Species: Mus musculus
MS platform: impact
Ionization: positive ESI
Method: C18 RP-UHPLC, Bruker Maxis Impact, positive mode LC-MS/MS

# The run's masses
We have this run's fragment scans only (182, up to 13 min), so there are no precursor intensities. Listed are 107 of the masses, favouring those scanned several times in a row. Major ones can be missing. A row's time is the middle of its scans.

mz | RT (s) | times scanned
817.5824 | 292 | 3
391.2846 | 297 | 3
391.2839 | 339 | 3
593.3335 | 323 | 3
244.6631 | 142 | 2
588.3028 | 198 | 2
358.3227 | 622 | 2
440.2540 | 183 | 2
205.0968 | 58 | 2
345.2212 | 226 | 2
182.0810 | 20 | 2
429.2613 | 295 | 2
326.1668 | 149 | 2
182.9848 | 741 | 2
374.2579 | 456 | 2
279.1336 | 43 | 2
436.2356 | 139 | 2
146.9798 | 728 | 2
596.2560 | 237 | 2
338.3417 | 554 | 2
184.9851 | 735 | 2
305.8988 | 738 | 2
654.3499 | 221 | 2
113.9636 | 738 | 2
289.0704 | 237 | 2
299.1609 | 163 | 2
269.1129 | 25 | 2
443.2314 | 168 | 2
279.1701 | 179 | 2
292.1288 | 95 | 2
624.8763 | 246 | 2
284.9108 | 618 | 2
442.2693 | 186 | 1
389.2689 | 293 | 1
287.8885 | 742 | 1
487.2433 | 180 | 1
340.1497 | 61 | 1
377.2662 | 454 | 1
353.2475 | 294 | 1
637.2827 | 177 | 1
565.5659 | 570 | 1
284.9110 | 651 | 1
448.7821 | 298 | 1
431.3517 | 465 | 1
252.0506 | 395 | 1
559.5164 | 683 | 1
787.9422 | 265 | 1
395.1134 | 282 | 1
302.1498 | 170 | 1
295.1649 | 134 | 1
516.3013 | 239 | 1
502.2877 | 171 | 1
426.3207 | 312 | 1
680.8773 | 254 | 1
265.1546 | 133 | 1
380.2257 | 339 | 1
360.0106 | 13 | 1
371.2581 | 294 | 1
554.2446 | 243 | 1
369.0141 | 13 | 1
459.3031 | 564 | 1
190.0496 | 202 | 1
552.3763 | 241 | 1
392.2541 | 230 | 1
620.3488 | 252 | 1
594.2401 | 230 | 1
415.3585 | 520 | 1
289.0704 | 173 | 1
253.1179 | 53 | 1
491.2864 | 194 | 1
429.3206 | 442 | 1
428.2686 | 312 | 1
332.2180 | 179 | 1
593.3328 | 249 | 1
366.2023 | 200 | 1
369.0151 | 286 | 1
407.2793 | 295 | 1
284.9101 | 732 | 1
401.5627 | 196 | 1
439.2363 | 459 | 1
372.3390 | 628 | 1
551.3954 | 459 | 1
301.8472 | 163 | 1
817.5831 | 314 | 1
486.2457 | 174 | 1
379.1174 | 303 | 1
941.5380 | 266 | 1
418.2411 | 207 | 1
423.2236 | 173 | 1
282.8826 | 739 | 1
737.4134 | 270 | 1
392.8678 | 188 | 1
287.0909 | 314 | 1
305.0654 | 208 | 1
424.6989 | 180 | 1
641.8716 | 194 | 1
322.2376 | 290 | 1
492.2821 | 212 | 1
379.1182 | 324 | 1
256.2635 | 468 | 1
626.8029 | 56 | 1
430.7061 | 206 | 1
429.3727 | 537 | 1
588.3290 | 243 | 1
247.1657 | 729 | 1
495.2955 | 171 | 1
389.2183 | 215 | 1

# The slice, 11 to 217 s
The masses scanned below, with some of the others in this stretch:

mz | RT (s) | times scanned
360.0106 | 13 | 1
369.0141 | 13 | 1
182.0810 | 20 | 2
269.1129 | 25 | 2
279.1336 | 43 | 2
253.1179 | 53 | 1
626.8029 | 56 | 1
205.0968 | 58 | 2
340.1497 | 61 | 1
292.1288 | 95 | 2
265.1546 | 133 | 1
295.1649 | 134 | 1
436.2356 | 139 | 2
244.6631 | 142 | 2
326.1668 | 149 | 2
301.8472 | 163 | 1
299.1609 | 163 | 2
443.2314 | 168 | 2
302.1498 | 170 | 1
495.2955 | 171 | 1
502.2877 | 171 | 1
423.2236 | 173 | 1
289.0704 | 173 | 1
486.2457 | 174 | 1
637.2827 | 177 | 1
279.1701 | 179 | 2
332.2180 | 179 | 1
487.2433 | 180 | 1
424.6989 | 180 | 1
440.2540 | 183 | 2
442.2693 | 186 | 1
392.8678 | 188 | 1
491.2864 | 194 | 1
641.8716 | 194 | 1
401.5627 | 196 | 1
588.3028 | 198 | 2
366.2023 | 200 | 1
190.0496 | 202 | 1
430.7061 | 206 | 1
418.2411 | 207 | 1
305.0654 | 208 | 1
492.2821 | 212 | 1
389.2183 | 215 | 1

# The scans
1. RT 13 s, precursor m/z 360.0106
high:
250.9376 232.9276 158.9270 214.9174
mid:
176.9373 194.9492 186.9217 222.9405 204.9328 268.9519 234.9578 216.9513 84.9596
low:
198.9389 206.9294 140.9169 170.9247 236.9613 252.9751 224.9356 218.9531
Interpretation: Likely inorganic or metal-containing ion. Estimated probability 0.80.

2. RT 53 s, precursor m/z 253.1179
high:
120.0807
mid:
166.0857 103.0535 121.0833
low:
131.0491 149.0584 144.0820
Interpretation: Fragments: 166.0857 C9H12NO2+, 131.0491 C9H7O+, 120.0807 C8H10N+, 103.0535 C8H7+. [M+H]+ of C12H16N2O4; a weak lead is Ser-phe, NC(CO)C(=O)NC(Cc1ccccc1)C(=O)O or something close to it. Estimated probability 0.68. Likely class: Carboxylic acids and derivatives.

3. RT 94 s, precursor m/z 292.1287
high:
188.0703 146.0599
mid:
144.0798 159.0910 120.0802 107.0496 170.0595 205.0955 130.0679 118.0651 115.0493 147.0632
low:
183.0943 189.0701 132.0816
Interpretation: Fragments: 188.0703 C11H10NO2+, 146.0599 C9H8NO+, 144.0798 C10H10N+. [M+H]+ of C14H17N3O4; a weak lead is NC(CO)C(=O)NC(Cc1c[nH]c2ccccc12)C(=O)O or something close to it. Estimated probability 0.68. Likely class: Carboxylic acids and derivatives.

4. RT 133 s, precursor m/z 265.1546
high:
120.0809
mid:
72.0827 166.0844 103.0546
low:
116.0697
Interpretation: Fragment formulas: 120.0809 C8H10N+, 103.0546 C8H7+. Likely formula C14H20N2O3 ([M+H]+, ion C14H21N2O3+). Estimated probability 0.99. Likely class: Carboxylic acids and derivatives.
Candidates for C14H20N2O3 [M+H]+, with the chance of each: Valylphenylalanine, CC(C)C(N)C(=O)NC(Cc1ccccc1)C(=O)O 0.10; something else 0.90

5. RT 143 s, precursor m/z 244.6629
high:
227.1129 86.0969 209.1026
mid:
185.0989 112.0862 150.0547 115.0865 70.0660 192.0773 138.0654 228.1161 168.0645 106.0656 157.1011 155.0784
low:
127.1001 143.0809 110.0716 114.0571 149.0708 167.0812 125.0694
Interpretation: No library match. No formula scored well.

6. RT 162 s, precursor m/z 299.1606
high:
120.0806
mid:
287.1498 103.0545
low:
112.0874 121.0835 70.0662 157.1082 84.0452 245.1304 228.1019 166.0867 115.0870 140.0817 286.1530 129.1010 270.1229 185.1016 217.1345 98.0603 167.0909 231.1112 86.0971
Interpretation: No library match. Tentative formulas, best first: C14H23N2O5+ 0.13. By mass alone: 157.1082 C6H13N4O+, 120.0806 C8H10N+, 103.0545 C8H7+. Possible markers: 120.0806 (phenylalanine immonium).

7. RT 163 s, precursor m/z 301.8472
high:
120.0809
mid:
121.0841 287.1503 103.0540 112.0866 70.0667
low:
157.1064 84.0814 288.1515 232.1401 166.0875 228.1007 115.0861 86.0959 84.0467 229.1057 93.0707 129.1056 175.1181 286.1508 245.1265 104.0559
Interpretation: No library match. No formula scored well.

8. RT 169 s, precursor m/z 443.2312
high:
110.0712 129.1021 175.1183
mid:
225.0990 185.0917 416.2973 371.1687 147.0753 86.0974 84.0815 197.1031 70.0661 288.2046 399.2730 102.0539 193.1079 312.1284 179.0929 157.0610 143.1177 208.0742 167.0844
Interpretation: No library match. No formula scored well. By mass alone: 157.0610 C6H9N2O3+, 143.1177 C7H15N2O+, 129.1021 C6H13N2O+, 110.0712 C5H8N3+. Possible markers: 110.0712 (histidine immonium).

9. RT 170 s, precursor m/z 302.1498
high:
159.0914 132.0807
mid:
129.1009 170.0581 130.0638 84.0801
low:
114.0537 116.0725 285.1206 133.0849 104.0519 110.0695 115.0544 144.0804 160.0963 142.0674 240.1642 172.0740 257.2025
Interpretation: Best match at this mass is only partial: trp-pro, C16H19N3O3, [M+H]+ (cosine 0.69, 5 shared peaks). Tentative formulas, best first: C16H20N3O3+ 0.97. The first would be C16H19N3O3 as [M+H]+. Assuming C16H20N3O3+: fragment formulas: 159.0914 C10H11N2+, 132.0807 C9H10N+, 84.0801 C5H10N+.

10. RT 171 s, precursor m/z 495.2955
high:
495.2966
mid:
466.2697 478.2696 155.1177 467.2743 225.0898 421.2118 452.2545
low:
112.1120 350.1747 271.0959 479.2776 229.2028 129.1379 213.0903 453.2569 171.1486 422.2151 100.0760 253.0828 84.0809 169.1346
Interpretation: Assigned product ions: 478.2696 C28H36N3O4+, 466.2697 C27H36N3O4+, 452.2545 C26H34N3O4+, 421.2118 C25H29N2O4+, 225.0898 C15H13O2+, 155.1177 C8H15N2O+. Likely formula C28H38N4O4 ([M+H]+, ion C28H39N4O4+). Estimated probability 0.76. Likely class: Macrolactams.
Candidates for C28H38N4O4 [M+H]+, with the chance of each: O=C1CC2NCCCNCCCCN(CCCN1)C(=O)CCc1ccc(O)c(c1)Oc1ccc2cc1 (in silico) 0.17; something else 0.83

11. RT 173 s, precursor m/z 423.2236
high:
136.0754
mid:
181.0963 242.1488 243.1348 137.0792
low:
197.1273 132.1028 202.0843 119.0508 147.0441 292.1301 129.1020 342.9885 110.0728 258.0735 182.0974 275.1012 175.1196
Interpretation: [M+H]+ of C20H30N4O6; a weak lead is Tyr-Gln-Leu, CC(C)CC(NC(=O)C(CCC(N)=O)NC(=O)C(N)Cc1ccc(O)cc1)C(=O)O or something close to it. Estimated probability 0.52. Likely class: Carboxylic acids and derivatives.
Candidates for C20H30N4O6 [M+H]+, with the chance of each: Tyr-Gln-Leu, CC(C)CC(NC(=O)C(CCC(N)=O)NC(=O)C(N)Cc1ccc(O)cc1)C(=O)O 0.34; Tyr-Gln-Ile, CCC(C)C(NC(=O)C(CCC(N)=O)NC(=O)C(N)Cc1ccc(O)cc1)C(=O)O 0.11; something else 0.55

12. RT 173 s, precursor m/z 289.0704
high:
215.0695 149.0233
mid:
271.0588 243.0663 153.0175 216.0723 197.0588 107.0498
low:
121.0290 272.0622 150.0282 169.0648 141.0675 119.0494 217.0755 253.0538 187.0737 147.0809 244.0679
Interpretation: Fragments: 215.0695 C13H11O3+, 149.0233 C8H5O3+. Likely Dihydrokaempferol, O=C1c2c(O)cc(O)cc2OC(c2ccc(O)cc2)C1O or a close isomer (C15H12O6, [M+H]+). Estimated probability 0.70.

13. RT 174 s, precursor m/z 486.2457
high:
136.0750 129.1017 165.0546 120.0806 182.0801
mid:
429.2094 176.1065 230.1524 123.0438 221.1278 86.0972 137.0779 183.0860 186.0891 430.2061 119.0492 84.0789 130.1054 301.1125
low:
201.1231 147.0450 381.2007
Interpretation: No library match. No formula scored well. By mass alone: 129.1017 C6H13N2O+, 123.0438 C7H7O2+, 120.0806 C8H10N+. Possible markers: 120.0806 (phenylalanine immonium).

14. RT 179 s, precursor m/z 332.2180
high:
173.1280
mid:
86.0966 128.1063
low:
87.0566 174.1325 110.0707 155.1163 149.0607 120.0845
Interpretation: Assigned ions: 173.1280 C8H17N2O2+, 128.1063 C7H14NO+, 86.0966 C5H12N+. Likely formula C15H29N3O5 ([M+H]+, ion C15H30N3O5+). Estimated probability 0.96. Likely class: Carboxylic acids and derivatives.
Candidates for C15H29N3O5 [M+H]+, with the chance of each: Ser-Ile-Ile, CCC(C)C(NC(=O)C(NC(=O)C(N)CO)C(C)CC)C(=O)O 0.16; Ser-Ile-Leu, CCC(C)C(NC(=O)C(N)CO)C(=O)NC(CC(C)C)C(=O)O 0.10; Ser-Leu-Leu, CC(C)CC(NC(=O)C(CC(C)C)NC(=O)C(N)CO)C(=O)O 0.04; Ser-Leu-Ile, CCC(C)C(NC(=O)C(CC(C)C)NC(=O)C(N)CO)C(=O)O 0.04; something else 0.66

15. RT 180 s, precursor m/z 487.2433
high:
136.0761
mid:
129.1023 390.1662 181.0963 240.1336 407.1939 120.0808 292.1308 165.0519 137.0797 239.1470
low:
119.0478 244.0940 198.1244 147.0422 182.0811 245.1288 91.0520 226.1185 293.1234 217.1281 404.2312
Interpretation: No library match. No formula scored well. By mass alone: 136.0761 C8H10NO+, 129.1023 C6H13N2O+, 120.0808 C8H10N+. Possible markers: 136.0761 (tyrosine immonium).

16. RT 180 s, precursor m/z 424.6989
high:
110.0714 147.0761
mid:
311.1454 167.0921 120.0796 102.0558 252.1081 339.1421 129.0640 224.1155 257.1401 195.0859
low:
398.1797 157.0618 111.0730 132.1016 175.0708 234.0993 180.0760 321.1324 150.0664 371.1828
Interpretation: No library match. No formula scored well. By mass alone: 147.0761 C5H11N2O3+, 132.1016 C6H14NO2+, 110.0714 C5H8N3+. Possible markers: 110.0714 (histidine immonium).

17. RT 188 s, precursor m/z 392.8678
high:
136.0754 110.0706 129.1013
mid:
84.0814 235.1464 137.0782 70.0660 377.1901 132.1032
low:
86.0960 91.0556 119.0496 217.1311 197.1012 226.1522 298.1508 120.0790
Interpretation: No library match. No formula scored well. By mass alone: 136.0754 C8H10NO+, 110.0706 C5H8N3+, 86.0960 C5H12N+. Possible markers: 136.0754 (tyrosine immonium), 110.0706 (histidine immonium).

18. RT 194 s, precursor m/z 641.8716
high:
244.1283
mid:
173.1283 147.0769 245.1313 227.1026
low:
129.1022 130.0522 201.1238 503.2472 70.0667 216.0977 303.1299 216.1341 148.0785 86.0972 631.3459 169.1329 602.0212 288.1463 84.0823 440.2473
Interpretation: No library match. No formula scored well. By mass alone: 173.1283 C8H17N2O2+, 129.1022 C6H13N2O+.

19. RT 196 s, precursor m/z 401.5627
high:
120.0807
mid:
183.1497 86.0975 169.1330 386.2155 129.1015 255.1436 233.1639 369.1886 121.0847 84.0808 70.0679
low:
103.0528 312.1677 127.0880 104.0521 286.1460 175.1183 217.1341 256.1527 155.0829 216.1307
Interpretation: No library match. No formula scored well. By mass alone: 169.1330 C9H17N2O+, 120.0807 C8H10N+, 84.0808 C5H10N+. Possible markers: 120.0807 (phenylalanine immonium).

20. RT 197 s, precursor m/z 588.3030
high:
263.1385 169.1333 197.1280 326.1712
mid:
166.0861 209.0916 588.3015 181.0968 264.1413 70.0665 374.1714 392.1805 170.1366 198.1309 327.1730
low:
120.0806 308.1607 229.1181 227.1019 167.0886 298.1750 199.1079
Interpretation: Assigned ions: 263.1385 C14H19N2O3+, 197.1280 C10H17N2O2+, 169.1333 C9H17N2O+. Likely CC(C)C(NC(=O)C1CCCN1)C(=O)NC(CCC(=O)O)C(=O)N1CCCC1C(=O)NC(Cc1ccccc1)C(=O)O or a close isomer (C29H41N5O8, [M+H]+). Estimated probability 0.80. Likely class: Polypeptides.

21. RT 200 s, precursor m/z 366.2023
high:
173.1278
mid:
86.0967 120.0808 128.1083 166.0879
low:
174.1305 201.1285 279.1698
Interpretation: Fragments: 173.1278 C8H17N2O2+, 120.0808 C8H10N+, 86.0967 C5H12N+. [M+H]+ of C18H27N3O5; a weak lead is Ser-Leu-Phe, CC(C)CC(NC(=O)C(N)CO)C(=O)NC(Cc1ccccc1)C(=O)O or something close to it. Estimated probability 0.53. Likely class: Polypeptides.
Candidates for C18H27N3O5 [M+H]+, with the chance of each: Ser-Leu-Phe, CC(C)CC(NC(=O)C(N)CO)C(=O)NC(Cc1ccccc1)C(=O)O 0.26; Ser-Ile-Phe, CCC(C)C(NC(=O)C(N)CO)C(=O)NC(Cc1ccccc1)C(=O)O 0.07; something else 0.67

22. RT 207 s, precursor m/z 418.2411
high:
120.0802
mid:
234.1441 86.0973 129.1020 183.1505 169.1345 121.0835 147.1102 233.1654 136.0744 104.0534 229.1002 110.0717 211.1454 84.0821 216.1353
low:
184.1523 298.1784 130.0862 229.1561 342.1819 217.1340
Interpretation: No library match. No formula scored well. By mass alone: 130.0862 C6H12NO2+, 129.1020 C6H13N2O+, 120.0802 C8H10N+. Possible markers: 120.0802 (phenylalanine immonium).

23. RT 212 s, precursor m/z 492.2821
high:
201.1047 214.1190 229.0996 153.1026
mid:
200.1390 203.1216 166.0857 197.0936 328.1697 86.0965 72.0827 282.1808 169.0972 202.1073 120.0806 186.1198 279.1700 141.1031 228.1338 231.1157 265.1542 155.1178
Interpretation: Likely formula C24H37N5O6 ([M+H]+, ion C24H38N5O6+). This scan alone may not settle the call. Estimated probability 0.82.
Candidates for C24H37N5O6 [M+H]+, with the chance of each: CCC(C)C(NC(=O)C(NC(=O)C(CC(N)=O)NC(=O)C(N)Cc1ccccc1)C(C)C)C(=O)O (in silico) 0.07; CC(C)CC(NC(=O)C(NC(=O)C(CC(N)=O)NC(=O)C(N)Cc1ccccc1)C(C)C)C(=O)O (in silico) 0.06; something else 0.87

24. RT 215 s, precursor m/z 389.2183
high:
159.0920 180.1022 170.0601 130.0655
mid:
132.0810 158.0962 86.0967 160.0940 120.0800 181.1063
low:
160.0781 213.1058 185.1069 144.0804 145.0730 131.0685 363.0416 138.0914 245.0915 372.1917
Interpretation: Fragments: 180.1022 C10H14NO2+, 170.0601 C11H8NO+, 159.0920 C10H11N2+, 158.0962 C11H12N+, 132.0810 C9H10N+, 130.0655 C9H8N+. [M+H]+ of C20H28N4O4; a weak lead is CC(C)CC(N)C(=O)NC(C)C(=O)NC(Cc1c[nH]c2ccccc12)C(=O)O or something close to it. Estimated probability 0.52.

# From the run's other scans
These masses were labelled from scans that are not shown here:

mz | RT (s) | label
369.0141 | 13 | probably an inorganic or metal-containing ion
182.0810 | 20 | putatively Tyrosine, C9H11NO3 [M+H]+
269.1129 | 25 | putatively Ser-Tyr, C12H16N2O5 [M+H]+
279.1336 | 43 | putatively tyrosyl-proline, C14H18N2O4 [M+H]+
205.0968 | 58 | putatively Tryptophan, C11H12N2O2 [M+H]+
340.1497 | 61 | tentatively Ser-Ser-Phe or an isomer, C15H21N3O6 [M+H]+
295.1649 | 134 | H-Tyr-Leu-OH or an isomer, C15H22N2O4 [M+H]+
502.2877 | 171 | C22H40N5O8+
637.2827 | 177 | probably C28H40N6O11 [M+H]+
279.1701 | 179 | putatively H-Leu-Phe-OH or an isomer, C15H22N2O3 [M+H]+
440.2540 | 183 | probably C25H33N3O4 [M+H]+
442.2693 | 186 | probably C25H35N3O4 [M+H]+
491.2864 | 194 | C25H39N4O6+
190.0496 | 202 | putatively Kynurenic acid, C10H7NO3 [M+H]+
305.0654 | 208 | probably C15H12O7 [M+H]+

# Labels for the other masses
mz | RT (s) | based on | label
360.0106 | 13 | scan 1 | probably an inorganic or metal-containing ion
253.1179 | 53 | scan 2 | tentatively Ser-phe or an isomer, C12H16N2O4 [M+H]+
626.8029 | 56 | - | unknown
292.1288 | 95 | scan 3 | tentatively NC(CO)C(=O)NC(Cc1c[nH]c2ccccc12)C(=O)O or an isomer, C14H17N3O4 [M+H]+
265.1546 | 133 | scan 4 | probably C14H20N2O3 [M+H]+
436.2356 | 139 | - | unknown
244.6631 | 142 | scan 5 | unknown
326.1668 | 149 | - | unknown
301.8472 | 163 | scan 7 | unknown
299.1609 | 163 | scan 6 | unknown
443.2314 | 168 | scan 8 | unknown
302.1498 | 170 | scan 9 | unknown
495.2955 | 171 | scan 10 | probably C28H38N4O4 [M+H]+
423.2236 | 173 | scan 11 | tentatively Tyr-Gln-Leu or an isomer, C20H30N4O6 [M+H]+
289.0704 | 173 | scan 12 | likely Dihydrokaempferol or an isomer, C15H12O6 [M+H]+
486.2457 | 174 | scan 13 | unknown
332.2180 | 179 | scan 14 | probably C15H29N3O5 [M+H]+
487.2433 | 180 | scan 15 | unknown
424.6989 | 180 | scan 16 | unknown
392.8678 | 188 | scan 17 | unknown
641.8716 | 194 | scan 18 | unknown
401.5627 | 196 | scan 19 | unknown
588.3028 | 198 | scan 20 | likely CC(C)C(NC(=O)C1CCCN1)C(=O)NC(CCC(=O)O)C(=O)N1CCCC1C(=O)NC(Cc1ccccc1)C(=O)O or an isomer, C29H41N5O8 [M+H]+
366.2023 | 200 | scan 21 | tentatively Ser-Leu-Phe or an isomer, C18H27N3O5 [M+H]+
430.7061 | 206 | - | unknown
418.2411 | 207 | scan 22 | unknown
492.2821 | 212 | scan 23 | probably C24H37N5O6 [M+H]+
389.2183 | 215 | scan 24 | tentatively CC(C)CC(N)C(=O)NC(C)C(=O)NC(Cc1c[nH]c2ccccc12)C(=O)O or an isomer, C20H28N4O4 [M+H]+